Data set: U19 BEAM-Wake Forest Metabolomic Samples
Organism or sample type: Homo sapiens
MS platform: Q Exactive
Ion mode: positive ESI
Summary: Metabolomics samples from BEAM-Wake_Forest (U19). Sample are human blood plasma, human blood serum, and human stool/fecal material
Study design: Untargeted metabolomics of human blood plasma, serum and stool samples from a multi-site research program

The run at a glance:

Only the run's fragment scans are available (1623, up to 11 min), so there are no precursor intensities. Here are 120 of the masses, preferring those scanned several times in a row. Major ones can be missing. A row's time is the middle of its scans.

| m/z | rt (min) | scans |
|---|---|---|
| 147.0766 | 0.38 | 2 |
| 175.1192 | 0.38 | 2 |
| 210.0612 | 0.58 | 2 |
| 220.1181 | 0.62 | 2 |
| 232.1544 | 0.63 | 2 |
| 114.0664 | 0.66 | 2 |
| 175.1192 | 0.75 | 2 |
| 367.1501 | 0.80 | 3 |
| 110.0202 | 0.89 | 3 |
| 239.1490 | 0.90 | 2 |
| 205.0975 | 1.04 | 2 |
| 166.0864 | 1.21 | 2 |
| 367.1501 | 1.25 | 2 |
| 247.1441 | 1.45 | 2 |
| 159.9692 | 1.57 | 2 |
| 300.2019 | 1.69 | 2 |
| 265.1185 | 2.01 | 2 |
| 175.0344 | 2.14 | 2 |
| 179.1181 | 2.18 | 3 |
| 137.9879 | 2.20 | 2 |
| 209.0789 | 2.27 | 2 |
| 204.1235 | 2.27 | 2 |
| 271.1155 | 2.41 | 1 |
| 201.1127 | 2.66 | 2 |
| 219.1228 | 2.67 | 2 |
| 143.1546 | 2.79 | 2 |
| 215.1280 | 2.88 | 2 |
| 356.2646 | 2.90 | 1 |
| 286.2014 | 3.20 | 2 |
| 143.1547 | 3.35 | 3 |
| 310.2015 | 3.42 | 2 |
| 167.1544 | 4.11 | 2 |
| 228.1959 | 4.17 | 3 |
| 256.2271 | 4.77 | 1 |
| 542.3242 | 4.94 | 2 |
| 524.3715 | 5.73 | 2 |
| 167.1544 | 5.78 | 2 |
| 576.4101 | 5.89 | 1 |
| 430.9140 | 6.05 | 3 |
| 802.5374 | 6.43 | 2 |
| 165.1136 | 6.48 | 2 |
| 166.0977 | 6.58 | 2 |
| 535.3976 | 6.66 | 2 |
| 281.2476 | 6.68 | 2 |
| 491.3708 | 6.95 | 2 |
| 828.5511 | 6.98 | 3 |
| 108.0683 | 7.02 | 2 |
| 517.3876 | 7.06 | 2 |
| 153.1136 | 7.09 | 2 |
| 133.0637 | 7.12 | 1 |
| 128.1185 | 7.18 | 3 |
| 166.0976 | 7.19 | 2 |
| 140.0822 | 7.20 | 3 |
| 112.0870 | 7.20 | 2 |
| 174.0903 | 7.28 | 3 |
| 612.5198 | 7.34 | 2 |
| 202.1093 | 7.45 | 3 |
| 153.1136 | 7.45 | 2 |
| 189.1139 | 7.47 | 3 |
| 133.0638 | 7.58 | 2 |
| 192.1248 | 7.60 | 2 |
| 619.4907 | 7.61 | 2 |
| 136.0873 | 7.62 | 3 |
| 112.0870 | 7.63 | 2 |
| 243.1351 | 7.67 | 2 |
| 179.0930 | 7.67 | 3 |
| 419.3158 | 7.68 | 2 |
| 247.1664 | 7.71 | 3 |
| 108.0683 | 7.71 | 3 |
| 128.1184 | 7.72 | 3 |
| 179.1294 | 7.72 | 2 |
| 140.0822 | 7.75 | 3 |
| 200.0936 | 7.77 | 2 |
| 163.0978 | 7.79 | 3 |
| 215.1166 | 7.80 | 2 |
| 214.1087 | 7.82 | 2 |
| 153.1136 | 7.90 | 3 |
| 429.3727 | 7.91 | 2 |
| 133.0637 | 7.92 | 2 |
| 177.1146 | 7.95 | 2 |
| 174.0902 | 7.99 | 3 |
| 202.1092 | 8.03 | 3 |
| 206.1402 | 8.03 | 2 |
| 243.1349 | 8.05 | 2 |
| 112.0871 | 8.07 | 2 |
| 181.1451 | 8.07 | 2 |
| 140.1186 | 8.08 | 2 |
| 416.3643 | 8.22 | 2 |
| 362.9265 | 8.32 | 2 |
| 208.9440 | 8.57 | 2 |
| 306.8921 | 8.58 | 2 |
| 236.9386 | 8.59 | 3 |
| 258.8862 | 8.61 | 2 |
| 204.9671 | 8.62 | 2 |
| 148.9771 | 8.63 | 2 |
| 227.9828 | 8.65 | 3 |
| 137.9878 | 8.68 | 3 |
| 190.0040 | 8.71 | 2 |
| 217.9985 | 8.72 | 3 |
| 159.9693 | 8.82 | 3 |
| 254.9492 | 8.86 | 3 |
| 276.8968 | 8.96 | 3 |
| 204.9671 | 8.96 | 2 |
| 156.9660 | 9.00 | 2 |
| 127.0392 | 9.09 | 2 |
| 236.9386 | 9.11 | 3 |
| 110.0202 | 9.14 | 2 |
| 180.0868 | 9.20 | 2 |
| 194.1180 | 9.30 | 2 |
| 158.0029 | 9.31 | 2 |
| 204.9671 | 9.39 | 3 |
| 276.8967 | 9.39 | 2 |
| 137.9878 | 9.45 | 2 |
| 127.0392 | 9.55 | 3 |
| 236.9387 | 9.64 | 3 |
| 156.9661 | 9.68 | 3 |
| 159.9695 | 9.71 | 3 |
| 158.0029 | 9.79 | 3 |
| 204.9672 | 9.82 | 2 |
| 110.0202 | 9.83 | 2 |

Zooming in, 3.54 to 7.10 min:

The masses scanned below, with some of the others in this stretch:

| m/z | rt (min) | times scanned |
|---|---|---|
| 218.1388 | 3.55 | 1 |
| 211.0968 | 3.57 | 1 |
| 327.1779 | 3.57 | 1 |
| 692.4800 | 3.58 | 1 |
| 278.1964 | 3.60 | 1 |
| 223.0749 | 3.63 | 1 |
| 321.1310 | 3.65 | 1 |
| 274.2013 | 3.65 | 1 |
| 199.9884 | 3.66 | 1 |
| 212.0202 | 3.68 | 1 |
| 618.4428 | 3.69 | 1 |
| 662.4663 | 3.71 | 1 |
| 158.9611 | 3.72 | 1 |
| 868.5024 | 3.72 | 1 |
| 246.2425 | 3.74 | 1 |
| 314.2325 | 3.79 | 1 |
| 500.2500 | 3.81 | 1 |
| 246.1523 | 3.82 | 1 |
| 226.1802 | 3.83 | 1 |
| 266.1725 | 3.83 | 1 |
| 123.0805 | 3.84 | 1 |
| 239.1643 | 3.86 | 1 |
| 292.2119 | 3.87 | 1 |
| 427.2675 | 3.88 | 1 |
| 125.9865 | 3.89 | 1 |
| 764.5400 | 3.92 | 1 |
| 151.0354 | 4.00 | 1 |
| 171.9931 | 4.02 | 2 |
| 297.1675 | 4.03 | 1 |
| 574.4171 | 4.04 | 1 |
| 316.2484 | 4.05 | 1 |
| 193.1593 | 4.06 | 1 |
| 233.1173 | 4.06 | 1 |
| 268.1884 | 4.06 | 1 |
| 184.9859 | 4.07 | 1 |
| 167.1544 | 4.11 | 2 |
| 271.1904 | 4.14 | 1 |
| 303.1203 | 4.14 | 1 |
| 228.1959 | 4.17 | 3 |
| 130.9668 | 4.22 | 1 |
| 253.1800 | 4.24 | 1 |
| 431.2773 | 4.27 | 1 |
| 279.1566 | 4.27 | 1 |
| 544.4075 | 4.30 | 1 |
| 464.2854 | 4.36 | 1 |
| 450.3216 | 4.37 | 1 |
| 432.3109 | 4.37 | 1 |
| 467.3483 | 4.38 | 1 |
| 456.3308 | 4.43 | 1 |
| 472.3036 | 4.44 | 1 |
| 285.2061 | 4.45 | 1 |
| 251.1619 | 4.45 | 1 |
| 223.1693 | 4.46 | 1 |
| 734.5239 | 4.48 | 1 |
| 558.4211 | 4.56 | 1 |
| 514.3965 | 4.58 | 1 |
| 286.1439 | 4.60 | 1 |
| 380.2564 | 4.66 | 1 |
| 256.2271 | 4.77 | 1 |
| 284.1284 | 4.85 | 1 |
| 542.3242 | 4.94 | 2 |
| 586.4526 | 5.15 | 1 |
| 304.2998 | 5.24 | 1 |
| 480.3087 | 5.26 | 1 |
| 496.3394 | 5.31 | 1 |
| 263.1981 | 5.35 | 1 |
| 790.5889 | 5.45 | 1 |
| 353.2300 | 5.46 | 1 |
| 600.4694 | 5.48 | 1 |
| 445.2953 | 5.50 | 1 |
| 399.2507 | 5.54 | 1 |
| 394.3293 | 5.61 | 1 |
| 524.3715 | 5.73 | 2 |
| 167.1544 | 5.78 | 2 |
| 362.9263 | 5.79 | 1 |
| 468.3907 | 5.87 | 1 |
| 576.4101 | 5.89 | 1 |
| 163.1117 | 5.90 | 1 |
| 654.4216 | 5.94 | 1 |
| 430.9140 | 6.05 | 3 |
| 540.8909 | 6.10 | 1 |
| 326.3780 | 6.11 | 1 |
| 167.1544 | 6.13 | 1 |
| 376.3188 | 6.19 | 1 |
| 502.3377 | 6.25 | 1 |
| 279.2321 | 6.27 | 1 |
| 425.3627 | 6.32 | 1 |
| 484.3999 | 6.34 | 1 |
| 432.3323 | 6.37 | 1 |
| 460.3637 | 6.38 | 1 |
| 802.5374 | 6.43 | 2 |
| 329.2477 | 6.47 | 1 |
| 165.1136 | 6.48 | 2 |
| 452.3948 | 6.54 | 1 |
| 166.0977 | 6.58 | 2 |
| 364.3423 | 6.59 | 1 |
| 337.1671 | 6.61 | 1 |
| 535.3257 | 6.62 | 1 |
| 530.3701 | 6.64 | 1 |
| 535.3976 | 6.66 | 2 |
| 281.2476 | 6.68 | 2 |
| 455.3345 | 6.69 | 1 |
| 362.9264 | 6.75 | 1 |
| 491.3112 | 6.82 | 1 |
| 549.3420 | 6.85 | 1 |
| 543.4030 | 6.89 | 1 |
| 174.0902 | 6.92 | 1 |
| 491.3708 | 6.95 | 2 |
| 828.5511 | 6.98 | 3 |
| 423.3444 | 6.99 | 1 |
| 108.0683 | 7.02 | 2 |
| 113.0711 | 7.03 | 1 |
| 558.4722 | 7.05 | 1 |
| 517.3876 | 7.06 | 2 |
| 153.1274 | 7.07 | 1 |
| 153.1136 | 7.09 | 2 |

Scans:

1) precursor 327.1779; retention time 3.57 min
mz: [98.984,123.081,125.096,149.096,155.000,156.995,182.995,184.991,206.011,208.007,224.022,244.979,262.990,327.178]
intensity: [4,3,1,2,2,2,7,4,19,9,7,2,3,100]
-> Tentative composition C15H28NaO6+. This scan alone may not settle the call.

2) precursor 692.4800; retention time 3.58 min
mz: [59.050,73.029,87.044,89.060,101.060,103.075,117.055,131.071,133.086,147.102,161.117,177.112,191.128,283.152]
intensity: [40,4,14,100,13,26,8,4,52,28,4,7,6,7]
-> Ion C32H70NO14+, likely [M+NH4]+ of C32H66O14; structure open.
Annotated peaks:
- 59.050 = C3H7O+
- 73.029 = C3H5O2+
- 87.044 = C4H7O2+
- 89.060 = C4H9O2+
- 101.060 = C5H9O2+
- 103.075 = C5H11O2+
- 117.055 = C5H9O3+
- 133.086 = C6H13O3+
- 147.102 = C7H15O3+
- 177.112 = C8H17O4+
- 191.128 = C9H19O4+

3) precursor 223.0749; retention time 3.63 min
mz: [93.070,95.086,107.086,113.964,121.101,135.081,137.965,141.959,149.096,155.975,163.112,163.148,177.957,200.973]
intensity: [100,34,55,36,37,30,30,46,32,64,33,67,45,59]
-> Fragments with one fitting formula: 149.096 C10H13O+, 135.081 C9H11O+, 95.086 C7H11+, 93.070 C7H9+.

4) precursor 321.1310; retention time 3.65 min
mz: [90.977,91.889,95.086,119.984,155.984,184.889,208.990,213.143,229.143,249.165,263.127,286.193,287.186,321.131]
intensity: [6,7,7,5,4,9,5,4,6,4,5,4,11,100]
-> Composition C12H26KO7+; not identified further. This ion alone may not settle the call.

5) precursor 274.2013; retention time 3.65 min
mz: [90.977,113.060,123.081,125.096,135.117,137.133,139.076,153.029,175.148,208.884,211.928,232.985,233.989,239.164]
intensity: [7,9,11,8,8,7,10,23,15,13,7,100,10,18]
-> Tentative composition C14H28NO4+. This scan alone may not settle the call. Some main peaks are unassigned, so the spectrum may be mixed.

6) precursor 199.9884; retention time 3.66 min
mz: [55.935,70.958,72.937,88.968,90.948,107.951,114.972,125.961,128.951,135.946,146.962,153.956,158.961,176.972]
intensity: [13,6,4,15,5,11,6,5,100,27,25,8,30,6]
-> Reads as inorganic or metal-containing ion.

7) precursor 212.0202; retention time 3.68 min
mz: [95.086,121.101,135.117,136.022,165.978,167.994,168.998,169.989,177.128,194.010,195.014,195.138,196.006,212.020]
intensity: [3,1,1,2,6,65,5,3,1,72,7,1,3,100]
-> [M+H]+ of C9H9NOS2, probably 2-(1,3-benzothiazol-2-ylsulfanyl)ethanol, OCCSc1nc2ccccc2s1.
Possible structures for C9H9NOS2 [M+H]+ (probability):
- 2-(1,3-benzothiazol-2-ylsulfanyl)ethanol, OCCSc1nc2ccccc2s1, p=78%
- none of these, p=22%
Annotated peaks:
- 165.978 = C7H4NS2+ (loss of C2H6O)
- 167.994 = C7H6NS2+ (loss of C2H4O)
- 194.010 = C9H8NS2+ (loss of H2O)
- 212.020 = C9H10NOS2+ (precursor)

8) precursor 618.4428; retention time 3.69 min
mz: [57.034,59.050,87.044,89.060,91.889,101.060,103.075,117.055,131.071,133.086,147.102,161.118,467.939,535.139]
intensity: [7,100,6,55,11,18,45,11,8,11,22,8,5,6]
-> Ion C29H64NO12+, likely [M+NH4]+ of C29H60O12; structure open.
Possible structures for C29H60O12 [M+NH4]+ (probability):
- CCCCCCOCCOCCOCCOCCOCCOCCOCCOCCOCCOCCOCCOC, p=44%
- none of these, p=56%
Annotated peaks:
- 57.034 = C3H5O+
- 59.050 = C3H7O+
- 87.044 = C4H7O2+
- 89.060 = C4H9O2+
- 101.060 = C5H9O2+
- 103.075 = C5H11O2+
- 117.055 = C5H9O3+
- 131.071 = C6H11O3+
- 133.086 = C6H13O3+
- 147.102 = C7H15O3+
- 161.118 = C8H17O3+

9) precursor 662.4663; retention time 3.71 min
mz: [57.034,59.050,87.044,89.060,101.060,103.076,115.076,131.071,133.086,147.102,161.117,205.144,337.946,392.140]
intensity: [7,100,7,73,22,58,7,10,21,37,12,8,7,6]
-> Tentative composition C31H68NO13+. Class: Organooxygen compounds.
Possible structures for C31H64O13 [M+NH4]+ (probability):
- CCCCCCOCCOCCOCCOCCOCCOCCOCCOCCOCCOCCOCCOCCOC, p=49%
- none of these, p=51%
Annotated peaks:
- 57.034 = C3H5O+
- 59.050 = C3H7O+
- 87.044 = C4H7O2+
- 89.060 = C4H9O2+
- 101.060 = C5H9O2+
- 103.076 = C5H11O2+
- 115.076 = C6H11O2+
- 131.071 = C6H11O3+
- 133.086 = C6H13O3+
- 147.102 = C7H15O3+
- 161.117 = C8H17O3+
- 205.144 = C10H21O4+

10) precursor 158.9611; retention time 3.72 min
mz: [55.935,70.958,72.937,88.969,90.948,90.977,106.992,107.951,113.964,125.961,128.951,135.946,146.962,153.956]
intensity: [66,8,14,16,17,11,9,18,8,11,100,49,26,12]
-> Reads as inorganic or metal-containing ion.

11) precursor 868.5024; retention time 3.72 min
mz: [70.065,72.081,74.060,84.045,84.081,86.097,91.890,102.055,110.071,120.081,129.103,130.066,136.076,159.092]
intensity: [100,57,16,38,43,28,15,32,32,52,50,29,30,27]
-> Fragments with one fitting formula: 159.092 C10H11N2+, 136.076 C8H10NO+, 130.066 C9H8N+, 129.103 C6H13N2O+, 120.081 C8H10N+, 110.071 C5H8N3+, 102.055 C4H8NO2+, 86.097 C5H12N+, 84.081 C5H10N+, 84.045 C4H6NO+, 74.060 C3H8NO+, 72.081 C4H10N+, 70.065 C4H8N+.

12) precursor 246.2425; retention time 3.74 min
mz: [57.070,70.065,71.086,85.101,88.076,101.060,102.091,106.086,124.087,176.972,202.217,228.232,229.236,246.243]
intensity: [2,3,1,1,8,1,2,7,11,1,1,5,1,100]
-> Composition C14H32NO2+; not identified further.
Annotated peaks:
- 57.070 = C4H9+
- 71.086 = C5H11+
- 85.101 = C6H13+
- 101.060 = C5H9O2+
- 202.217 = C12H28NO+ (loss of C2H4O)
- 228.232 = C14H30NO+ (loss of H2O)
- 246.243 = C14H32NO2+ (precursor)

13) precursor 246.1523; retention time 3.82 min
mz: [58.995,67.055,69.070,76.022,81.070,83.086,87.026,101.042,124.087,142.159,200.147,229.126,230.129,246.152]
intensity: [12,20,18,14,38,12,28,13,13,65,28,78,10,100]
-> [M+H]+ of C12H23NO2S, probably 2-octyl-1,3-thiazolidine-4-carboxylic acid, CCCCCCCCC1NC(C(=O)O)CS1.
Possible structures for C12H23NO2S [M+H]+ (probability):
- 2-octyl-1,3-thiazolidine-4-carboxylic acid, CCCCCCCCC1NC(C(=O)O)CS1, p=70%
- none of these, p=30%
Annotated peaks:
- 58.995 = C2H3S+
- 67.055 = C5H7+
- 69.070 = C5H9+
- 76.022 = C2H6NS+
- 81.070 = C6H9+
- 83.086 = C6H11+
- 87.026 = C4H7S+
- 101.042 = C5H9S+
- 142.159 = C9H20N+
- 200.147 = C11H22NS+ (loss of CH2O2)
- 229.126 = C12H21O2S+ (loss of NH3)
- 246.152 = C12H24NO2S+ (precursor)

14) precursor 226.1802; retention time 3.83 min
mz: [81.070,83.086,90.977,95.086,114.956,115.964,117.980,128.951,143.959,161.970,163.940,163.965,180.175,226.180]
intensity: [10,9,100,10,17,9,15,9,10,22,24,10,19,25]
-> Tentative composition C13H24NO2+. This scan alone may not settle the call. Some main peaks are unassigned, so the spectrum may be mixed.

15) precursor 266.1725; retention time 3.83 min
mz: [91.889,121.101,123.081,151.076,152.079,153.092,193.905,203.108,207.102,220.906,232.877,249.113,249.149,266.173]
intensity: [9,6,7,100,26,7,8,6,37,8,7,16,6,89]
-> Composition C13H25NNaO3+; not identified further. This ion alone may not settle the call. Some main peaks are unassigned, so the spectrum may be mixed.

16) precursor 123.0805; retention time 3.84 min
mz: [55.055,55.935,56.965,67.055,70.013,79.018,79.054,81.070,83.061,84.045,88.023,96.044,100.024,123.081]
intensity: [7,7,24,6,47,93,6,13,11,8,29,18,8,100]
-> Ion C8H11O+, likely [M+H]+ of C8H10O; structure open.

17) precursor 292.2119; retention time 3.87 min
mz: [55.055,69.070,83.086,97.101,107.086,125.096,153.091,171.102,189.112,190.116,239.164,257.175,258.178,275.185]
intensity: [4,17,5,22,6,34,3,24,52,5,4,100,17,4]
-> Tentatively neopentyl glycol azelate, CC(C)(CO)COC(=O)CCCCCCCC(=O)O (C14H26O5, [M+NH4]+).
Possible structures for C14H26O5 [M+NH4]+ (probability):
- neopentyl glycol azelate, CC(C)(CO)COC(=O)CCCCCCCC(=O)O, p=54%
- 9-(5-hydroxypentoxy)-9-oxononanoic acid, O=C(O)CCCCCCCC(=O)OCCCCCO, p=4%
- none of these, p=42%
Annotated peaks:
- 69.070 = C5H9+
- 83.086 = C6H11+
- 97.101 = C7H13+
- 107.086 = C8H11+
- 125.096 = C8H13O+
- 189.112 = C9H17O4+
- 257.175 = C14H25O4+ (loss of H2O + NH3)
- 275.185 = C14H27O5+ (loss of NH3)

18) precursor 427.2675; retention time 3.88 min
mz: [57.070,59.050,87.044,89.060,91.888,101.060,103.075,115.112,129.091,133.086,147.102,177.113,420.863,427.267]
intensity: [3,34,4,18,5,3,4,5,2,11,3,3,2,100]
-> Ion C21H40NaO7+, likely [M+Na]+ of C21H40O7; structure open. This ion alone may not settle the call.
Annotated peaks:
- 57.070 = C4H9+
- 59.050 = C3H7O+
- 87.044 = C4H7O2+
- 89.060 = C4H9O2+
- 101.060 = C5H9O2+
- 103.075 = C5H11O2+
- 115.112 = C7H15O+
- 129.091 = C7H13O2+
- 133.086 = C6H13O3+
- 147.102 = C7H15O3+
- 177.113 = C8H17O4+
- 427.267 = C21H40NaO7+ (precursor)

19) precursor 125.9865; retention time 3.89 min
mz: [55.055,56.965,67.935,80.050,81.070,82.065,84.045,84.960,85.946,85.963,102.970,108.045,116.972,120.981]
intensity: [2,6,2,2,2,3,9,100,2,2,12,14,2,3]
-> Probably not a sample metabolite as such: calcium adduct ion, CaC3H4NO2+.

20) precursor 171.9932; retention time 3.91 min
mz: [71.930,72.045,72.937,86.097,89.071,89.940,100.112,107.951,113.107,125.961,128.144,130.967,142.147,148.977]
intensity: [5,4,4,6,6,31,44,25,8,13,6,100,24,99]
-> Reads as inorganic or metal-containing ion.

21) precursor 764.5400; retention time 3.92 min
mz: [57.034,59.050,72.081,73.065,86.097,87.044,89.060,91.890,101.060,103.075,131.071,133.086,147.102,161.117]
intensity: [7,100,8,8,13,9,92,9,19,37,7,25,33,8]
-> Fragments with one fitting formula: 161.117 C8H17O3+, 147.102 C7H15O3+, 133.086 C6H13O3+, 131.071 C6H11O3+, 103.075 C5H11O2+, 101.060 C5H9O2+, 89.060 C4H9O2+, 87.044 C4H7O2+, 86.097 C5H12N+, 73.065 C4H9O+, 72.081 C4H10N+, 59.050 C3H7O+.

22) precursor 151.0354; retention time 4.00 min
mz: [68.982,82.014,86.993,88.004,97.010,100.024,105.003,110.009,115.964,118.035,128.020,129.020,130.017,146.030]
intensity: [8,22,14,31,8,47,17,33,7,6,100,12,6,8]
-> Probably not a sample metabolite as such: magnesium adduct ion, MgC5H7N2O2+. This scan alone may not settle the call.

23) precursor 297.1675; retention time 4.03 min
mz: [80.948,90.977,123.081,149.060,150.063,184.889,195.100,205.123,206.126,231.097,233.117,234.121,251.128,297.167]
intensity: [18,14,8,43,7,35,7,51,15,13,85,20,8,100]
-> No confident match or formula.

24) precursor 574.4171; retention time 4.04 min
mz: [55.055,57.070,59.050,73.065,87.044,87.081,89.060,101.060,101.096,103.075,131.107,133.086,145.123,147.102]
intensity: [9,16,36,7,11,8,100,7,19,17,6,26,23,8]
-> Ion C27H60NO11+, likely [M+NH4]+ of C27H56O11; structure open.
Possible structures for C27H56O11 [M+NH4]+ (probability):
- CCCCOCCOCCOCCOCCOCCOCCOCCOCCOCCOCCOC(C)C, p=21%
- CCCCOCCOCCOCCOCCOCCOCCOCCOCCOCCOCCOCCC, p=6%
- none of these, p=73%
Annotated peaks:
- 55.055 = C4H7+
- 57.070 = C4H9+
- 59.050 = C3H7O+
- 73.065 = C4H9O+
- 87.044 = C4H7O2+
- 87.081 = C5H11O+
- 89.060 = C4H9O2+
- 101.060 = C5H9O2+
- 101.096 = C6H13O+
- 103.075 = C5H11O2+
- 131.107 = C7H15O2+
- 133.086 = C6H13O3+
- 145.123 = C8H17O2+
- 147.102 = C7H15O3+

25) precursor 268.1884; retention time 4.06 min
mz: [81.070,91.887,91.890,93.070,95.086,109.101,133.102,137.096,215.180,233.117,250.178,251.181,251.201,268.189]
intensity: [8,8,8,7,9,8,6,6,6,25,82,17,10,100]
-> Mass differences fit H2O to 250.178.

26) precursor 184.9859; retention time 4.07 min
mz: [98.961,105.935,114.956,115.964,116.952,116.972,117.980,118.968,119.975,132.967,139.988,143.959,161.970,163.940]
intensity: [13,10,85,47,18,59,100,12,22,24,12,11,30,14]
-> Reads as inorganic or metal-containing ion.

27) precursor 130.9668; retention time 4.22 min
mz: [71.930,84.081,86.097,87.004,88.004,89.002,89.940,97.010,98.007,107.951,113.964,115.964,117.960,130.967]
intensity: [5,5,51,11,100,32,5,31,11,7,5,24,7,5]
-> No confident match or formula.

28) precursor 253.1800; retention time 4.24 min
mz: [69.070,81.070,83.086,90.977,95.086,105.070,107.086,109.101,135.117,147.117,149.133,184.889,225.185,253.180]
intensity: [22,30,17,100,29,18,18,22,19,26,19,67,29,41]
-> Ion C15H25O3+, likely [M+H]+ of C15H24O3; structure open.
Annotated peaks:
- 69.070 = C5H9+
- 81.070 = C6H9+
- 83.086 = C6H11+
- 95.086 = C7H11+
- 105.070 = C8H9+
- 107.086 = C8H11+
- 109.101 = C8H13+
- 135.117 = C10H15+
- 147.117 = C11H15+
- 149.133 = C11H17+
- 225.185 = C14H25O2+ (loss of CO)
- 253.180 = C15H25O3+ (precursor)

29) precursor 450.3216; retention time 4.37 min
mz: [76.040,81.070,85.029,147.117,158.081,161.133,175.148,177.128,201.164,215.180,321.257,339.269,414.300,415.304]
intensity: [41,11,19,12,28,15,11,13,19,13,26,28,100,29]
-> Glycoursodeoxycholic acid, C26H43NO5, [M+H]+, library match (level 2). SMILES C(=O)(O)CNC(=O)CCC(C)C1CCC2C3C(O)CC4CC(O)CCC4(C)C3CCC12C.
Annotated peaks:
- 76.040 = C2H6NO2+
- 81.070 = C6H9+
- 147.117 = C11H15+
- 158.081 = C7H12NO3+
- 161.133 = C12H17+
- 175.148 = C13H19+
- 177.128 = C12H17O+
- 201.164 = C15H21+
- 215.180 = C16H23+
- 321.257 = C24H33+
- 339.269 = C24H35O+
- 414.300 = C26H40NO3+ (loss of 2 H2O)

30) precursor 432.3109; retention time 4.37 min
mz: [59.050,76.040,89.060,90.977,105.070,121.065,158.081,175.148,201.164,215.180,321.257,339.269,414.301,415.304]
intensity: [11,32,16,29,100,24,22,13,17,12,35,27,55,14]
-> Likely Glycoursodeoxycholic acid, CC(CCC(=O)NCC(=O)O)C1CCC2C3C(O)CC4CC(O)CCC4(C)C3CCC12C or a close isomer (C26H43NO5, [M+H-H2O]+).
Annotated peaks:
- 59.050 = C3H7O+
- 76.040 = C2H6NO2+
- 105.070 = C8H9+
- 121.065 = C8H9O+
- 158.081 = C7H12NO3+
- 175.148 = C13H19+
- 201.164 = C15H21+
- 215.180 = C16H23+
- 339.269 = C24H35O+ (loss of C2H7NO3)
- 414.301 = C26H40NO3+ (loss of H2O)

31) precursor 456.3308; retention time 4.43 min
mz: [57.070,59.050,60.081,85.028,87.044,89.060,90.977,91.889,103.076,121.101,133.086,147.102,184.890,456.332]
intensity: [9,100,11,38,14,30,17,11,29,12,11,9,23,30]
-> A weak lead: CAR 18:2;O2, C25H45NO6, [M+H]+.
Annotated peaks:
- 57.070 = C4H9+
- 59.050 = C3H7O+
- 60.081 = C3H10N+
- 85.028 = C4H5O2+
- 87.044 = C4H7O2+
- 103.076 = C5H11O2+
- 121.101 = C9H13+
- 147.102 = C7H15O3+
- 456.332 = C25H46NO6+ (precursor)

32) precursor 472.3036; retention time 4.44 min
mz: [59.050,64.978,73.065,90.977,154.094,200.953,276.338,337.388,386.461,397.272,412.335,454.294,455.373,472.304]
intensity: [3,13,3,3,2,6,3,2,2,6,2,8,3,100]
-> Elutes with scan 29, and the two masses fit one molecule, C26H43NO5, as [M+H]+ there and [M+Na]+ here. That would make the ion C26H43NNaO5+.

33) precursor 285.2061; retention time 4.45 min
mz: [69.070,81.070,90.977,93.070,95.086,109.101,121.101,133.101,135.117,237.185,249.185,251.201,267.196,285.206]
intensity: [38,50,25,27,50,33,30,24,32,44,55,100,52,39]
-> Composition C16H29O4+; not identified further.
Annotated peaks:
- 69.070 = C5H9+
- 81.070 = C6H9+
- 93.070 = C7H9+
- 95.086 = C7H11+
- 109.101 = C8H13+
- 121.101 = C9H13+
- 133.101 = C10H13+
- 135.117 = C10H15+
- 237.185 = C15H25O2+ (loss of CH4O2)
- 249.185 = C16H25O2+ (loss of 2 H2O)
- 267.196 = C16H27O3+ (loss of H2O)
- 285.206 = C16H29O4+ (precursor)

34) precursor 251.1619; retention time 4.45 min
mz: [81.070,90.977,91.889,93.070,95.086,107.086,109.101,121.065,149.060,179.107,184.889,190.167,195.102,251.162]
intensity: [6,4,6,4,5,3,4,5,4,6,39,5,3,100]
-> Composition C13H24NaO3+; not identified further. This ion alone may not settle the call.

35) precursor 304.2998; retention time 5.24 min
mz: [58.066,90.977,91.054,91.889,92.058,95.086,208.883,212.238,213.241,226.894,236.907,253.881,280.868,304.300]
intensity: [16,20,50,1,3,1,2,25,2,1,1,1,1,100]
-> Benzododecinium, CCCCCCCCCCCC[N+](C)(C)Cc1ccccc1 or a close isomer (C21H38N, [M]+). This scan alone may not settle the call.
Annotated peaks:
- 58.066 = C3H8N+
- 91.054 = C7H7+
- 212.238 = C14H30N+ (loss of C7H8)
- 304.300 = C21H38N+ (precursor)

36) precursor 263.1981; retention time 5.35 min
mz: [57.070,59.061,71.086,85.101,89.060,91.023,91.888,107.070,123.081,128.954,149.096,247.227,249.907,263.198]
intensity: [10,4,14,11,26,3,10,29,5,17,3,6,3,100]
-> Composition C15H28NaO2+; not identified further. This ion alone may not settle the call.

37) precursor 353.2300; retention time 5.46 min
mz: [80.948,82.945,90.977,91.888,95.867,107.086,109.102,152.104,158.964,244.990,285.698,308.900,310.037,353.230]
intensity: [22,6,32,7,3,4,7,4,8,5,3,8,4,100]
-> Composition C18H34NaO5+; not identified further. This ion alone may not settle the call.

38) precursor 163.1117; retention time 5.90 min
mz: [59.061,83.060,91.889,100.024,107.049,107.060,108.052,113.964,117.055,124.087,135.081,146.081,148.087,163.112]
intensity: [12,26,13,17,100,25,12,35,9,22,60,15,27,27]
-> Ion C11H15O+, likely [M+H]+ of C11H14O; structure open.

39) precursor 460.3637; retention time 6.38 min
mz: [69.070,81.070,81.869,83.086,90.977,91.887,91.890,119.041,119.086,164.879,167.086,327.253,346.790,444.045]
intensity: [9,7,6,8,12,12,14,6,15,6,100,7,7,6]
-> Tentative formulas, best first: C25H50NO6+, score 0.63. Under C25H50NO6+: assigned product ions: 327.253 C19H35O4+, 167.086 C13H11+, 119.086 C9H11+, 83.086 C6H11+, 81.070 C6H9+, 69.070 C5H9+.

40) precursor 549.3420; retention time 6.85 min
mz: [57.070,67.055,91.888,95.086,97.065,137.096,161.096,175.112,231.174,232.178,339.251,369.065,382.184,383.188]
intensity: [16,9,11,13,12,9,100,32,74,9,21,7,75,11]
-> Tentative composition C29H50NaO8+. This ion alone may not settle the call.
Annotated peaks:
- 57.070 = C4H9+
- 67.055 = C5H7+
- 95.086 = C7H11+
- 97.065 = C6H9O+
- 137.096 = C9H13O+
- 161.096 = C11H13O+
- 175.112 = C12H15O+
- 231.174 = C16H23O+
- 339.251 = C18H36NaO4+

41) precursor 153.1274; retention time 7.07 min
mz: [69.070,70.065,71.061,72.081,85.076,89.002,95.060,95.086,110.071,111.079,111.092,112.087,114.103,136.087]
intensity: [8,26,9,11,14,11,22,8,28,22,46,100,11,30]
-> Mass differences fit C3H6 to 111.079. Fragments with one fitting formula: 114.103 C5H12N3+, 112.087 C5H10N3+, 111.092 C6H11N2+, 110.071 C5H8N3+, 95.086 C7H11+, 95.060 C5H7N2+, 85.076 C4H9N2+, 69.070 C5H9+.

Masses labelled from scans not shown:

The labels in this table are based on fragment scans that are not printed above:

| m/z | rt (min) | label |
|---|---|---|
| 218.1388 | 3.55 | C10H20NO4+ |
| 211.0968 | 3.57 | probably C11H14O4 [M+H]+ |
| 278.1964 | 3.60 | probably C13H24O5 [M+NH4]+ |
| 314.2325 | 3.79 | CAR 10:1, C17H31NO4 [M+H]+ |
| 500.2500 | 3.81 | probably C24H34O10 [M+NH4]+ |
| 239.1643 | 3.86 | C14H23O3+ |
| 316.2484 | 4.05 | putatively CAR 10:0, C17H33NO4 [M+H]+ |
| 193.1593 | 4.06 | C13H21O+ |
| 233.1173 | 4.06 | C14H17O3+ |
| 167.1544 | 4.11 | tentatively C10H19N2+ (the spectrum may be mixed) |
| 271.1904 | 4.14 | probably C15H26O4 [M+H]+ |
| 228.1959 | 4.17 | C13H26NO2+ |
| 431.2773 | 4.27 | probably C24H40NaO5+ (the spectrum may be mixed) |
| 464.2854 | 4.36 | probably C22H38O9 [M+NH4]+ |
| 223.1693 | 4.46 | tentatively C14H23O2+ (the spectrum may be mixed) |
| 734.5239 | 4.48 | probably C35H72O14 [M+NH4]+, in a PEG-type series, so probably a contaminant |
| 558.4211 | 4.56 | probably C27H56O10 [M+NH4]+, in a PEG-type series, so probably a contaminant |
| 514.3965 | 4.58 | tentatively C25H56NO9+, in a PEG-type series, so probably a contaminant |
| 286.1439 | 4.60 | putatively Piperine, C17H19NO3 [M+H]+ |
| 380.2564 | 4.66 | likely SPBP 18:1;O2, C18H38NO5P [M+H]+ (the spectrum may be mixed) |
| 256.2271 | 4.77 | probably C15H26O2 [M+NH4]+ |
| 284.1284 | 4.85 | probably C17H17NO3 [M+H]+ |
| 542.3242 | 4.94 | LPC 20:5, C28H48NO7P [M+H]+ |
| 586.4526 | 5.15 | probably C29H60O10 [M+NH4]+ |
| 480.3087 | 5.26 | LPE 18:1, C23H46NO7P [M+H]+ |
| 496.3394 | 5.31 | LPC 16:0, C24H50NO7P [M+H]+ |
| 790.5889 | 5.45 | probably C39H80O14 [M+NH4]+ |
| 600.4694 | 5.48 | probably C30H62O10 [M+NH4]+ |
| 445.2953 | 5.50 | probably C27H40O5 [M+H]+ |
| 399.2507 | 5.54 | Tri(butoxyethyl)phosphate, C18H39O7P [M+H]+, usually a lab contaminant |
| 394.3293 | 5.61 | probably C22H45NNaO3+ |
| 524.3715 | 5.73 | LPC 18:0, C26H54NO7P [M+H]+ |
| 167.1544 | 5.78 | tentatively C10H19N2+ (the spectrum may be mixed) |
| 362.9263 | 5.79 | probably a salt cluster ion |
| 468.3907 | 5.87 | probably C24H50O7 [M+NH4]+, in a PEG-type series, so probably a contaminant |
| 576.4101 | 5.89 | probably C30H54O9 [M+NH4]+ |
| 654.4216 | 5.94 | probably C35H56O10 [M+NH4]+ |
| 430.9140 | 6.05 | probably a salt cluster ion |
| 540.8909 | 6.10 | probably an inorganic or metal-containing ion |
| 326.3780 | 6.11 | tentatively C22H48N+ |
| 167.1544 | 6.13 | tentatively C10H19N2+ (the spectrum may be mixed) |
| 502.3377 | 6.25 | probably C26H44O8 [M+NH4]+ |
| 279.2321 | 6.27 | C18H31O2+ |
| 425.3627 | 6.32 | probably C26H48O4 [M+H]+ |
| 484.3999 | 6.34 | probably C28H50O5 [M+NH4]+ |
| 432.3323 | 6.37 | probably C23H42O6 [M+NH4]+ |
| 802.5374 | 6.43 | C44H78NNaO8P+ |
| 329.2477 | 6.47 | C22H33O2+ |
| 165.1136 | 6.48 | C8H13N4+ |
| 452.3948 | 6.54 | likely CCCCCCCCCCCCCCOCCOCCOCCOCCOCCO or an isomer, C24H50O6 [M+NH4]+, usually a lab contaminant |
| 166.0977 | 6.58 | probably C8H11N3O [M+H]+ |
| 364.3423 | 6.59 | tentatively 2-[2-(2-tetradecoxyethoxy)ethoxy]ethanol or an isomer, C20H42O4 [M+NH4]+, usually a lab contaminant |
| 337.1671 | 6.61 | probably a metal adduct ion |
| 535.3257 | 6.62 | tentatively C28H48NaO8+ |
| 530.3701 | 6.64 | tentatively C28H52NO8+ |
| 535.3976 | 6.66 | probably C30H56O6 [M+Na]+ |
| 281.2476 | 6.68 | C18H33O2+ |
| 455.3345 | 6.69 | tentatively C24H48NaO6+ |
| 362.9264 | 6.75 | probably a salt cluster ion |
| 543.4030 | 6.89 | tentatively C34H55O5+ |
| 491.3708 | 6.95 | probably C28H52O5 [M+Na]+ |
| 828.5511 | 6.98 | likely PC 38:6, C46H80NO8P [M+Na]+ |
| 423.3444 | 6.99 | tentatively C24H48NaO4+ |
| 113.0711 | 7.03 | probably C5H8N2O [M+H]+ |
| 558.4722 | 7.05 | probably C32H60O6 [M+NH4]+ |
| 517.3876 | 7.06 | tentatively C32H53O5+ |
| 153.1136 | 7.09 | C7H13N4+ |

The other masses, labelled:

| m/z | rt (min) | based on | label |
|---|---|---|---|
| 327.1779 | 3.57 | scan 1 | tentatively C15H28NaO6+ |
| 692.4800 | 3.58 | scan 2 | probably C32H66O14 [M+NH4]+, in a PEG-type series, so probably a contaminant |
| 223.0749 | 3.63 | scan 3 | not assigned |
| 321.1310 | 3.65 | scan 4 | probably C12H26KO7+ |
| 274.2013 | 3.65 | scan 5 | tentatively C14H28NO4+ (the spectrum may be mixed) |
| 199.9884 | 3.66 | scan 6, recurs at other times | probably an inorganic or metal-containing ion (perhaps background, or a peak's tail) |
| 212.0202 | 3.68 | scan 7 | likely 2-(1,3-benzothiazol-2-ylsulfanyl)ethanol, C9H9NOS2 [M+H]+, usually a lab contaminant |
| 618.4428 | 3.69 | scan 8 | probably C29H60O12 [M+NH4]+ |
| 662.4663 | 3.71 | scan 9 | tentatively C31H68NO13+ |
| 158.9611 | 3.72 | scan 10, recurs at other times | probably an inorganic or metal-containing ion (perhaps background, or a peak's tail) |
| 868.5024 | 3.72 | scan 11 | not assigned |
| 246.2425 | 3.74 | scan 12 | C14H32NO2+ |
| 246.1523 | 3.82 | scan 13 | likely 2-octyl-1,3-thiazolidine-4-carboxylic acid, C12H23NO2S [M+H]+ |
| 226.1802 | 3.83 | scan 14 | tentatively C13H24NO2+ (the spectrum may be mixed) |
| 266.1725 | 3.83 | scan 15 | probably C13H25NNaO3+ (the spectrum may be mixed) |
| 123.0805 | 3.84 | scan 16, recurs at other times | probably C8H10O [M+H]+ (perhaps background, or a peak's tail) |
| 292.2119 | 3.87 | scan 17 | tentatively neopentyl glycol azelate, C14H26O5 [M+NH4]+, usually a lab contaminant |
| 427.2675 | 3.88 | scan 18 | probably C21H40O7 [M+Na]+ |
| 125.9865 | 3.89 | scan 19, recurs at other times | probably a calcium adduct ion (perhaps background, or a peak's tail) |
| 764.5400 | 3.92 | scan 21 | not assigned |
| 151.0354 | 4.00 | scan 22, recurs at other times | probably a magnesium adduct ion (perhaps background, or a peak's tail) |
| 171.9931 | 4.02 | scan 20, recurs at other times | probably an inorganic or metal-containing ion (perhaps background, or a peak's tail) |
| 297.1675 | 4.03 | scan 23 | not assigned |
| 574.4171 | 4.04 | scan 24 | probably C27H56O11 [M+NH4]+ |
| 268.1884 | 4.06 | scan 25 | not assigned |
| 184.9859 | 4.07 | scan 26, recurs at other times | probably an inorganic or metal-containing ion (perhaps background, or a peak's tail) |
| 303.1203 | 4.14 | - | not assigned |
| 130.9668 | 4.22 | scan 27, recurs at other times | not assigned (perhaps background, or a peak's tail) |
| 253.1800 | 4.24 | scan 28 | probably C15H24O3 [M+H]+ |
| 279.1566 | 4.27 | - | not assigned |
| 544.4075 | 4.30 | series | likely a PEG-type polymer or detergent, in a series 44.026 Da apart in neutral mass |
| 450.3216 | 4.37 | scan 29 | putatively Glycoursodeoxycholic acid, C26H43NO5 [M+H]+ |
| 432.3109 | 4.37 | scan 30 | likely Glycoursodeoxycholic acid or an isomer, C26H43NO5 [M+H-H2O]+ |
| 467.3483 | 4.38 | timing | probably [M+NH4]+ of the molecule that gives 450.3216 (putatively Glycoursodeoxycholic acid) |
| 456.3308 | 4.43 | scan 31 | tentatively CAR 18:2;O2, C25H45NO6 [M+H]+ |
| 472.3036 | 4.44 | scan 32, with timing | probably [M+Na]+ of the molecule that gives 450.3216 (putatively Glycoursodeoxycholic acid) |
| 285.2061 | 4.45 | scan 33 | C16H29O4+ |
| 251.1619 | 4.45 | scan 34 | probably C13H24NaO3+ |
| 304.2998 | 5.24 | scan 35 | likely Benzododecinium or an isomer, C21H38N [M]+, usually a lab contaminant |
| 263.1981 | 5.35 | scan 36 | probably C15H28NaO2+ |
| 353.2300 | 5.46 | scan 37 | probably C18H34NaO5+ |
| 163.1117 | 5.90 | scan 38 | probably C11H14O [M+H]+ |
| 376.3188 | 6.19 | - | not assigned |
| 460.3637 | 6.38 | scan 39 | not assigned |
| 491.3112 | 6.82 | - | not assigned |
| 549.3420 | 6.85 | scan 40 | tentatively C29H50NaO8+ |
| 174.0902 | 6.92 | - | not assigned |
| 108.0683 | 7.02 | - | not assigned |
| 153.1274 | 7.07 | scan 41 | not assigned |

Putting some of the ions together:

- At 4.37 min, 3 masses probably come from one molecule, putatively Glycoursodeoxycholic acid (C26H43NO5): 450.3216 [M+H]+, 472.3036 [M+Na]+ and 467.3483 [M+NH4]+.